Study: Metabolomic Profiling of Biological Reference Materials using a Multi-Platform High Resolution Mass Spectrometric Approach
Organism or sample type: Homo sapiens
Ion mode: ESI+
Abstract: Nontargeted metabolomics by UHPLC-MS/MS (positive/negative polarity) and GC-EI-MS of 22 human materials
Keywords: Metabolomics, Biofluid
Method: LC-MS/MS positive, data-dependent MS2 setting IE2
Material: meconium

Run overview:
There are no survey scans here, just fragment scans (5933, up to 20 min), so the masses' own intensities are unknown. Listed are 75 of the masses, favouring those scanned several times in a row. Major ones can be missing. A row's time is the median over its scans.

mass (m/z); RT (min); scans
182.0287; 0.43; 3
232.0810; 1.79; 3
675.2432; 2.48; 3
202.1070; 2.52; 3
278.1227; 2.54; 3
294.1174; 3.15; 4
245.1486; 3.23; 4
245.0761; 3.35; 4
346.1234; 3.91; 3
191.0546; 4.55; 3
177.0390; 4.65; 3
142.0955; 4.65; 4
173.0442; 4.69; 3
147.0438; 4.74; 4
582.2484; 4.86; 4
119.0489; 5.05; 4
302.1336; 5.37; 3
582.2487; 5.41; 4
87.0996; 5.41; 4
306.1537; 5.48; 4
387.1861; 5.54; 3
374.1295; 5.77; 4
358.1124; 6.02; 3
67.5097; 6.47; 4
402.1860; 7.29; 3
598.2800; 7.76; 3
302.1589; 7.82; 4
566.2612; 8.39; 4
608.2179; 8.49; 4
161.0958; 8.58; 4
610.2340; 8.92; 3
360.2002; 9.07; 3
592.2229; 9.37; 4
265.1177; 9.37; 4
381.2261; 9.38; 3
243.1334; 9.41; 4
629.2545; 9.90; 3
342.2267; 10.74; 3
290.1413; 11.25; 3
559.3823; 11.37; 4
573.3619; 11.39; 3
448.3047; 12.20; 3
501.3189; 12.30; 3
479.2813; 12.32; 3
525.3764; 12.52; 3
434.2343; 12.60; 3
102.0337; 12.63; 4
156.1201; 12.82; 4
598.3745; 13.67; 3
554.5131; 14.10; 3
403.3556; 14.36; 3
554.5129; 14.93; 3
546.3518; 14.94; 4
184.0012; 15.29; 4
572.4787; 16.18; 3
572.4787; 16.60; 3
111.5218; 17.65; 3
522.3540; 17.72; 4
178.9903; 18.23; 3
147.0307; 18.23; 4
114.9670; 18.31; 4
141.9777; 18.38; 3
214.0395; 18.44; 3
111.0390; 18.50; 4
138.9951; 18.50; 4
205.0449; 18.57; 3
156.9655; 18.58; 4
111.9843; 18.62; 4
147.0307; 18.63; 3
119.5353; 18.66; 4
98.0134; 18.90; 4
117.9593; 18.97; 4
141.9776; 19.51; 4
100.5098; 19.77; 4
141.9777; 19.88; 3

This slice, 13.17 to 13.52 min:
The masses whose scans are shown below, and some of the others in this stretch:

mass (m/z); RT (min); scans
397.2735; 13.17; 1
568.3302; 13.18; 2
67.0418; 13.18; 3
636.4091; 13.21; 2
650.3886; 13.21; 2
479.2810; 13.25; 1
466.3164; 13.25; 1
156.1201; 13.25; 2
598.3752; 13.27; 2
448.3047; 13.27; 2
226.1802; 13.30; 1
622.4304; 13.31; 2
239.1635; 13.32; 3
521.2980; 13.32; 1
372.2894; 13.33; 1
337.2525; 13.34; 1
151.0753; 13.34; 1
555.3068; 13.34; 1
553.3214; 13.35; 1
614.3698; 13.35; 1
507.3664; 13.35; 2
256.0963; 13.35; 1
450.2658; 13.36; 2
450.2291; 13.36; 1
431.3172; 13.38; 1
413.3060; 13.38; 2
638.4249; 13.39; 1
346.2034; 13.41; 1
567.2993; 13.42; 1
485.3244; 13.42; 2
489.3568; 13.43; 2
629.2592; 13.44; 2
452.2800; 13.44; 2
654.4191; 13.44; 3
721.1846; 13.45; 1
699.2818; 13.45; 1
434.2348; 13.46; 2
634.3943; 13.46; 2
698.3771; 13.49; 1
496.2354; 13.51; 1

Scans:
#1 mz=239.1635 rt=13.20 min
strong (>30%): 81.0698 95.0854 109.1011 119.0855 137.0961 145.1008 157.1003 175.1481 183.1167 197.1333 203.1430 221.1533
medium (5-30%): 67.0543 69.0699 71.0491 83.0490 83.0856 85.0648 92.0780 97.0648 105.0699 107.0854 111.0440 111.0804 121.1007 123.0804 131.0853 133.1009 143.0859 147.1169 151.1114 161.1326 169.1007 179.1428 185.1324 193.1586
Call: The ion is C14H23O3+.
Peak formulas, by exact mass:
m/z 67.0543 C5H7+
m/z 69.0699 C5H9+
m/z 71.0491 C4H7O+
m/z 81.0698 C6H9+
m/z 83.0490 C5H7O+
m/z 83.0856 C6H11+
m/z 85.0648 C5H9O+
m/z 95.0854 C7H11+
m/z 97.0648 C6H9O+
m/z 105.0699 C8H9+
m/z 107.0854 C8H11+
m/z 109.1011 C8H13+
m/z 111.0440 C6H7O2+
m/z 111.0804 C7H11O+
m/z 119.0855 C9H11+
m/z 121.1007 C9H13+
m/z 123.0804 C8H11O+
m/z 131.0853 C10H11+
m/z 133.1009 C10H13+
m/z 137.0961 C9H13O+
m/z 143.0859 C11H11+
m/z 145.1008 C11H13+
m/z 147.1169 C11H15+ (loss of C3H8O3)
m/z 151.1114 C10H15O+ (loss of C4H8O2)
m/z 157.1003 C12H13+
m/z 161.1326 C12H17+ (loss of C2H6O3)
m/z 169.1007 C13H13+
m/z 175.1481 C13H19+ (loss of CH2O2 + H2O)
m/z 179.1428 C12H19O+ (loss of C2H4O2)
m/z 185.1324 C14H17+ (loss of 3 H2O)
m/z 193.1586 C13H21O+ (loss of CH2O2)
m/z 203.1430 C14H19O+ (loss of 2 H2O)
m/z 221.1533 C14H21O2+ (loss of H2O)

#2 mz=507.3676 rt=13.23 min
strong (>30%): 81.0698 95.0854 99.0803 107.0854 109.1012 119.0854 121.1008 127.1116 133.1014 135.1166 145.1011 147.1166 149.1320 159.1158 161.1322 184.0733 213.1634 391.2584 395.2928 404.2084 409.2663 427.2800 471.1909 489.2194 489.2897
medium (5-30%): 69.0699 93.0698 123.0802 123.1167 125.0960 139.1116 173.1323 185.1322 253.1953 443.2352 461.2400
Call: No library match. No formula scored well. Small ions: 173.1323 C13H17+, 161.1322 C12H17+, 149.1320 C11H17+, 147.1166 C11H15+, 145.1011 C11H13+, 139.1116 C9H15O+, 135.1166 C10H15+, 133.1014 C10H13+, 127.1116 C8H15O+, 125.0960 C8H13O+, 123.1167 C9H15+, 123.0802 C8H11O+, 121.1008 C9H13+, 119.0854 C9H11+, 109.1012 C8H13+, 107.0854 C8H11+, 99.0803 C6H11O+, 95.0854 C7H11+, 93.0698 C7H9+, 81.0698 C6H9+, 69.0699 C5H9+.

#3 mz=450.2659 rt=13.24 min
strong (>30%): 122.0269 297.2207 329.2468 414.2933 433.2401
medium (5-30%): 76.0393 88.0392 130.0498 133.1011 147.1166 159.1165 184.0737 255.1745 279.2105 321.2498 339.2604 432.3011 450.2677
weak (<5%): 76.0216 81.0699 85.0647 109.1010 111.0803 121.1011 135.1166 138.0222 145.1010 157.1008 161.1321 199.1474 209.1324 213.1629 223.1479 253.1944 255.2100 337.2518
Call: The ion is C25H40NO4S+. Likely class: Steroids and steroid derivatives.
Peak formulas, by exact mass:
m/z 76.0216 C2H6NS+
m/z 76.0393 C2H6NO2+
m/z 81.0699 C6H9+
m/z 85.0647 C5H9O+
m/z 88.0392 C3H6NO2+
m/z 122.0269 C3H8NO2S+
m/z 130.0498 C5H8NO3+
m/z 133.1011 C10H13+
m/z 138.0222 C3H8NO3S+
m/z 147.1166 C11H15+
m/z 157.1008 C12H13+
m/z 159.1165 C12H15+
m/z 213.1629 C16H21+
m/z 253.1944 C19H25+
m/z 255.1745 C18H23O+
m/z 279.2105 C21H27+
m/z 297.2207 C21H29O+
m/z 329.2468 C22H33O2+
m/z 433.2401 C25H37O4S+ (loss of NH3)
m/z 450.2677 C25H40NO4S+ precursor

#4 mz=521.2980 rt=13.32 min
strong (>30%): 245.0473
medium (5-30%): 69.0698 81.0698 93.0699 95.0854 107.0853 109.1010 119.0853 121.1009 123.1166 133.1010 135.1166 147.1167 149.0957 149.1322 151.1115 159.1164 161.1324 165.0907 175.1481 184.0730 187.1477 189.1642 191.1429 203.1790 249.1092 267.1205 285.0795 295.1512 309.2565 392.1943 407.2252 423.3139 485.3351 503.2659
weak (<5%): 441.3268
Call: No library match. Ranked ion formulas (unconfirmed): C29H42N2NaO5+, score 0.08. Small ions: 161.1324 C12H17+, 159.1164 C12H15+, 151.1115 C10H15O+, 149.1322 C11H17+, 149.0957 C10H13O+, 147.1167 C11H15+, 135.1166 C10H15+, 133.1010 C10H13+, 123.1166 C9H15+, 121.1009 C9H13+, 119.0853 C9H11+, 109.1010 C8H13+, 107.0853 C8H11+, 95.0854 C7H11+, 93.0699 C7H9+, 81.0698 C6H9+, 69.0698 C5H9+.

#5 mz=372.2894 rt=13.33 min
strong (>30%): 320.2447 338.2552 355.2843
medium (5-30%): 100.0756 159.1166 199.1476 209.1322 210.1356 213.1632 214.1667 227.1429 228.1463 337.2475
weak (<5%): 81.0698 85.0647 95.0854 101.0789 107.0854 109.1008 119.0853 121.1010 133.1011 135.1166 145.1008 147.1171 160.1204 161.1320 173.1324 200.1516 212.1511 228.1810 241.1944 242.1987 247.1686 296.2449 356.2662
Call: The ion is C24H38NO2+. A better scan would help confirm this. Much of the strong signal is not assigned to this ion.

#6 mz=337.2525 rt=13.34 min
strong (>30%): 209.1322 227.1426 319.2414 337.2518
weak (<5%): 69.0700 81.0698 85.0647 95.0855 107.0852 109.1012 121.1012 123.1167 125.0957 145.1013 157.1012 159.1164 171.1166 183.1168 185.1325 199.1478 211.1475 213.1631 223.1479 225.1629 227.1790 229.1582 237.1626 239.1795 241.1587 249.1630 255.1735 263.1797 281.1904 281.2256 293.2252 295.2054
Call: Tentative composition C24H33O+.
Peak formulas, by exact mass:
m/z 81.0698 C6H9+
m/z 85.0647 C5H9O+
m/z 95.0855 C7H11+
m/z 107.0852 C8H11+
m/z 109.1012 C8H13+
m/z 159.1164 C12H15+
m/z 171.1166 C13H15+
m/z 183.1168 C14H15+
m/z 185.1325 C14H17+
m/z 199.1478 C15H19+
m/z 209.1322 C16H17+
m/z 211.1475 C16H19+
m/z 223.1479 C17H19+
m/z 225.1629 C17H21+
m/z 227.1426 C16H19O+
m/z 227.1790 C17H23+
m/z 237.1626 C18H21+
m/z 255.1735 C18H23O+ (loss of C6H10)
m/z 263.1797 C20H23+ (loss of C4H10O)
m/z 281.1904 C20H25O+ (loss of C4H8)
m/z 293.2252 C22H29+ (loss of C2H4O)
m/z 319.2414 C24H31+ (loss of H2O)
m/z 337.2518 C24H33O+ precursor

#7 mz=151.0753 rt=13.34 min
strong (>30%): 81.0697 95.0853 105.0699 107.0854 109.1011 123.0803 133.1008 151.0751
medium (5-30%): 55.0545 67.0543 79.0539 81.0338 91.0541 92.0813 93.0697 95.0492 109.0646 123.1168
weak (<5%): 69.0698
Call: The ion is C9H11O2+. Possibly formed in the source.
Peak formulas, by exact mass:
m/z 55.0545 C4H7+ (loss of C5H4O2)
m/z 67.0543 C5H7+ (loss of C4H4O2)
m/z 69.0698 C5H9+ (loss of C4H2O2)
m/z 79.0539 C6H7+ (loss of C3H4O2)
m/z 81.0338 C5H5O+ (loss of C4H6O)
m/z 81.0697 C6H9+ (loss of C3H2O2)
m/z 91.0541 C7H7+ (loss of C2H4O2)
m/z 93.0697 C7H9+ (loss of C2H2O2)
m/z 95.0492 C6H7O+ (loss of C3H4O)
m/z 95.0853 C7H11+ (loss of C2O2)
m/z 105.0699 C8H9+ (loss of CH2O2)
m/z 107.0854 C8H11+ (loss of CO2)
m/z 109.0646 C7H9O+ (loss of C2H2O)
m/z 123.0803 C8H11O+ (loss of CO)
m/z 151.0751 C9H11O2+ precursor

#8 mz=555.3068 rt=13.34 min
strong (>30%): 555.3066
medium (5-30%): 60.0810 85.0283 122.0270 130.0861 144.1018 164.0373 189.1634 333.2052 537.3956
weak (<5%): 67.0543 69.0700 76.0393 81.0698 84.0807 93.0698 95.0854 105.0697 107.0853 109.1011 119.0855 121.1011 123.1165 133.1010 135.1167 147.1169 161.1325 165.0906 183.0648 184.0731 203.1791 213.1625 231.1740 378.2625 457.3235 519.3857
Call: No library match. Ranked ion formulas (unconfirmed): C28H47N2O7S+, score 0.10. Small ions: 161.1325 C12H17+, 147.1169 C11H15+, 144.1018 C7H14NO2+, 135.1167 C10H15+, 133.1010 C10H13+, 130.0861 C6H12NO2+, 123.1165 C9H15+, 121.1011 C9H13+, 119.0855 C9H11+, 109.1011 C8H13+, 107.0853 C8H11+, 105.0697 C8H9+, 95.0854 C7H11+, 93.0698 C7H9+, 85.0283 C4H5O2+, 84.0807 C5H10N+, 81.0698 C6H9+, 76.0393 C2H6NO2+, 69.0700 C5H9+, 67.0543 C5H7+, 60.0810 C3H10N+. Possible markers: 85.0283 (the acylcarnitine marker).

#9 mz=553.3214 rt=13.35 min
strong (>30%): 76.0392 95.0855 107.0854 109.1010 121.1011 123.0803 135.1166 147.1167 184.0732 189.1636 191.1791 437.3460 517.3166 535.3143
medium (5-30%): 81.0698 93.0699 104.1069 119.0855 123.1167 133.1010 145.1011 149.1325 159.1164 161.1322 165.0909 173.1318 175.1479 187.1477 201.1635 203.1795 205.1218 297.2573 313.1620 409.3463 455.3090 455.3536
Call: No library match. No formula scored well. Small ions: 173.1318 C13H17+, 161.1322 C12H17+, 159.1164 C12H15+, 149.1325 C11H17+, 147.1167 C11H15+, 145.1011 C11H13+, 135.1166 C10H15+, 133.1010 C10H13+, 123.1167 C9H15+, 123.0803 C8H11O+, 121.1011 C9H13+, 119.0855 C9H11+, 109.1010 C8H13+, 107.0854 C8H11+, 104.1069 C5H14NO+, 95.0855 C7H11+, 93.0699 C7H9+, 81.0698 C6H9+, 76.0392 C2H6NO2+. Possible markers: 104.1069 (choline).

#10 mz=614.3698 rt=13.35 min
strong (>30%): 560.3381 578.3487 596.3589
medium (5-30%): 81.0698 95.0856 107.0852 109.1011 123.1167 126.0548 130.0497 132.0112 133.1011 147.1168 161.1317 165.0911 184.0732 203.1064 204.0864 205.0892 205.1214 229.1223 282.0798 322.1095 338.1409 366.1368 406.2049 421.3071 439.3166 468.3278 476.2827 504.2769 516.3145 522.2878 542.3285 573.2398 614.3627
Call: Tentative composition C32H56NO8S+.
Peak formulas, by exact mass:
m/z 81.0698 C6H9+
m/z 95.0856 C7H11+
m/z 107.0852 C8H11+
m/z 109.1011 C8H13+
m/z 123.1167 C9H15+
m/z 126.0548 C6H8NO2+
m/z 130.0497 C5H8NO3+
m/z 132.0112 C4H6NO2S+
m/z 133.1011 C10H13+
m/z 147.1168 C11H15+
m/z 161.1317 C12H17+
m/z 165.0911 C10H13O2+
m/z 203.1064 C13H15O2+
m/z 204.0864 C8H14NO5+
m/z 205.1214 C13H17O2+
m/z 229.1223 C15H17O2+
m/z 282.0798 C13H16NO4S+
m/z 322.1095 C16H20NO4S+
m/z 338.1409 C17H24NO4S+
m/z 468.3278 C30H46NOS+
m/z 516.3145 C30H46NO4S+
m/z 542.3285 C32H48NO4S+
m/z 560.3381 C32H50NO5S+ (loss of 3 H2O)
m/z 578.3487 C32H52NO6S+ (loss of 2 H2O)
m/z 596.3589 C32H54NO7S+ (loss of H2O)

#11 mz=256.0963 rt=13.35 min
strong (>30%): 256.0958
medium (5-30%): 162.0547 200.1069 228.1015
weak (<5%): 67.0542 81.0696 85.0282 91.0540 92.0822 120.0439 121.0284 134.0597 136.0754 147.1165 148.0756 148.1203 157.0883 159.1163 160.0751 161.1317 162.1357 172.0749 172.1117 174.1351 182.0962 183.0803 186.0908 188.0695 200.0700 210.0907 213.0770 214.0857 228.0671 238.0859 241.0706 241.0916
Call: The ion is C15H14NO3+.
Peak formulas, by exact mass:
m/z 67.0542 C5H7+
m/z 85.0282 C4H5O2+
m/z 120.0439 C7H6NO+
m/z 134.0597 C8H8NO+
m/z 136.0754 C8H10NO+
m/z 148.0756 C9H10NO+
m/z 160.0751 C10H10NO+ (loss of C5H4O2)
m/z 162.0547 C9H8NO2+ (loss of C6H6O)
m/z 172.1117 C12H14N+ (loss of C3O3)
m/z 182.0962 C13H12N+ (loss of C2H2O3)
m/z 183.0803 C13H11O+ (loss of C2H3NO2)
m/z 186.0908 C12H12NO+ (loss of C3H2O2)
m/z 188.0695 C11H10NO2+ (loss of C4H4O)
m/z 200.0700 C12H10NO2+ (loss of C3H4O)
m/z 200.1069 C13H14NO+ (loss of C2O2)
m/z 210.0907 C14H12NO+ (loss of CH2O2)
m/z 228.1015 C14H14NO2+ (loss of CO)
m/z 238.0859 C15H12NO2+ (loss of H2O)
m/z 256.0958 C15H14NO3+ precursor

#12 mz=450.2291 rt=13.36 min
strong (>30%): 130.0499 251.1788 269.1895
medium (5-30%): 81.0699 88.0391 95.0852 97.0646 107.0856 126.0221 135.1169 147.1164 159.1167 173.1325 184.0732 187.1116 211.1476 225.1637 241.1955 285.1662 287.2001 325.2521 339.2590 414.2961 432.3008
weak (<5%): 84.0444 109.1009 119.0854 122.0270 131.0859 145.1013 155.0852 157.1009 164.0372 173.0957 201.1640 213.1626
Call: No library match. Ranked ion formulas (unconfirmed): C24H36NO5S+, score 0.29. Small ions: 173.1325 C13H17+, 159.1167 C12H15+, 147.1164 C11H15+, 135.1169 C10H15+, 130.0499 C5H8NO3+, 107.0856 C8H11+, 97.0646 C6H9O+, 95.0852 C7H11+, 88.0391 C3H6NO2+, 81.0699 C6H9+.

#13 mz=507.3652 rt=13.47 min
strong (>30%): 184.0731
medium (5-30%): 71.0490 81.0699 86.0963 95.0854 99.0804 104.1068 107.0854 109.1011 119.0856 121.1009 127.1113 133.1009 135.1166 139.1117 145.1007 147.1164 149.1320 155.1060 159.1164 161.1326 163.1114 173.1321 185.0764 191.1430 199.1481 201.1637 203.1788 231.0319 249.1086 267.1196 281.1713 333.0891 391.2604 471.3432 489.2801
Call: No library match. No formula scored well. Mass differences fit 2 H2O to 471.3432. Small ions: 173.1321 C13H17+, 163.1114 C11H15O+, 161.1326 C12H17+, 159.1164 C12H15+, 149.1320 C11H17+, 147.1164 C11H15+, 145.1007 C11H13+, 139.1117 C9H15O+, 135.1166 C10H15+, 133.1009 C10H13+, 127.1113 C8H15O+, 121.1009 C9H13+, 119.0856 C9H11+, 109.1011 C8H13+, 107.0854 C8H11+, 104.1068 C5H14NO+, 99.0804 C6H11O+, 95.0854 C7H11+, 86.0963 C5H12N+, 81.0699 C6H9+, 71.0490 C4H7O+. Possible markers: 104.1068 (choline).

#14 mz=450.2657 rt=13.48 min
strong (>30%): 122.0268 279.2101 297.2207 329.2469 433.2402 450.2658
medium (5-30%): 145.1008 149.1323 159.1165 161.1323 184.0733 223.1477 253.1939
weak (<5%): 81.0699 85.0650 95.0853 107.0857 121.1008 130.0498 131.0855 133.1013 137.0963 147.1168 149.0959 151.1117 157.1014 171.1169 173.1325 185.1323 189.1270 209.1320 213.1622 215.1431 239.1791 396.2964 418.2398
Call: The ion is C25H40NO4S+.
Peak formulas, by exact mass:
m/z 121.1008 C9H13+
m/z 122.0268 C3H8NO2S+
m/z 145.1008 C11H13+
m/z 149.1323 C11H17+
m/z 159.1165 C12H15+
m/z 161.1323 C12H17+
m/z 215.1431 C15H19O+
m/z 223.1477 C17H19+
m/z 253.1939 C19H25+
m/z 279.2101 C21H27+
m/z 297.2207 C21H29O+
m/z 329.2469 C22H33O2+
m/z 433.2402 C25H37O4S+ (loss of NH3)
m/z 450.2658 C25H40NO4S+ precursor

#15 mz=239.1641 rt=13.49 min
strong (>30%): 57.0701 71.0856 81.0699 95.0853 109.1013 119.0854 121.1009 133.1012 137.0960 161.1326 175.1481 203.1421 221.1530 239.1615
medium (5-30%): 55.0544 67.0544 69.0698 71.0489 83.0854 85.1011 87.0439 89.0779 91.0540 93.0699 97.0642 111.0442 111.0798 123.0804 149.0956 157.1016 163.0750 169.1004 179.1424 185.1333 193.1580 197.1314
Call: C14H23O3+; most likely C14H22O3 as [M+H]+. No structure assigned.
Peak formulas, by exact mass:
m/z 55.0544 C4H7+
m/z 57.0701 C4H9+
m/z 67.0544 C5H7+
m/z 69.0698 C5H9+
m/z 71.0489 C4H7O+
m/z 71.0856 C5H11+
m/z 81.0699 C6H9+
m/z 83.0854 C6H11+
m/z 85.1011 C6H13+
m/z 87.0439 C4H7O2+
m/z 91.0540 C7H7+
m/z 93.0699 C7H9+
m/z 95.0853 C7H11+
m/z 97.0642 C6H9O+
m/z 109.1013 C8H13+
m/z 111.0442 C6H7O2+
m/z 111.0798 C7H11O+
m/z 119.0854 C9H11+
m/z 121.1009 C9H13+
m/z 123.0804 C8H11O+
m/z 133.1012 C10H13+
m/z 137.0960 C9H13O+
m/z 149.0956 C10H13O+ (loss of C4H10O2)
m/z 157.1016 C12H13+
m/z 161.1326 C12H17+ (loss of C2H6O3)
m/z 169.1004 C13H13+
m/z 175.1481 C13H19+ (loss of CH2O2 + H2O)
m/z 179.1424 C12H19O+ (loss of C2H4O2)
m/z 193.1580 C13H21O+ (loss of CH2O2)
m/z 203.1421 C14H19O+ (loss of 2 H2O)
m/z 221.1530 C14H21O2+ (loss of H2O)
m/z 239.1615 C14H23O3+ precursor

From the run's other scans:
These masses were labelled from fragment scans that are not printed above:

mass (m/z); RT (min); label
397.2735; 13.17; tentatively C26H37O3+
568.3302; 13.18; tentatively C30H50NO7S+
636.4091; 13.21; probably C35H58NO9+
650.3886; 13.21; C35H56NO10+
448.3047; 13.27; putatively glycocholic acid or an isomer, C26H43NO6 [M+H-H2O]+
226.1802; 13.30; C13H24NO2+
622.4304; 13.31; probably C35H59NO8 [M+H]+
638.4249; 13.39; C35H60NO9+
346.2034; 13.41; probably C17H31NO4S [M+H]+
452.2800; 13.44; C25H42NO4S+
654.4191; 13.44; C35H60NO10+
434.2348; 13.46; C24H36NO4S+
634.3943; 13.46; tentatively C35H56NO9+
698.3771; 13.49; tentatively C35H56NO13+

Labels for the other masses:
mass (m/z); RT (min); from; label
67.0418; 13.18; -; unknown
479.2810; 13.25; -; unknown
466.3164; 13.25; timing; probably [M+H]+ of the molecule that gives 448.3047 (putatively glycocholic acid or an isomer)
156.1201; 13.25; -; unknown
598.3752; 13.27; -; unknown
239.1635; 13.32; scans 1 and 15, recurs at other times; probably C14H22O3 [M+H]+ (perhaps background, or a peak's tail)
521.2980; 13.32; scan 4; unknown
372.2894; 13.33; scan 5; probably C24H38NO2+ (the spectrum may be mixed)
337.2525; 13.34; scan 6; tentatively C24H33O+
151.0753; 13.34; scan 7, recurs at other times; C9H11O2+ (perhaps background, or a peak's tail)
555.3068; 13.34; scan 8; unknown
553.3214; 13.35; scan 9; unknown
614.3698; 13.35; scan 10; tentatively C32H56NO8S+
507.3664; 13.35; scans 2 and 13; unknown
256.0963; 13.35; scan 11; C15H14NO3+
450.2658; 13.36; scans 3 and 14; C25H40NO4S+
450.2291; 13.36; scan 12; unknown
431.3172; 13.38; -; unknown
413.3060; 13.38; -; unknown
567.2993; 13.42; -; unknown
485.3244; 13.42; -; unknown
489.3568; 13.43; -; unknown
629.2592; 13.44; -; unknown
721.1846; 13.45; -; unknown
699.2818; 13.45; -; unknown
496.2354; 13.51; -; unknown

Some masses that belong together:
- At 13.27 min, 2 masses probably come from one molecule, putatively glycocholic acid or an isomer (C26H43NO6): 448.3047 [M+H-H2O]+ and 466.3164 [M+H]+.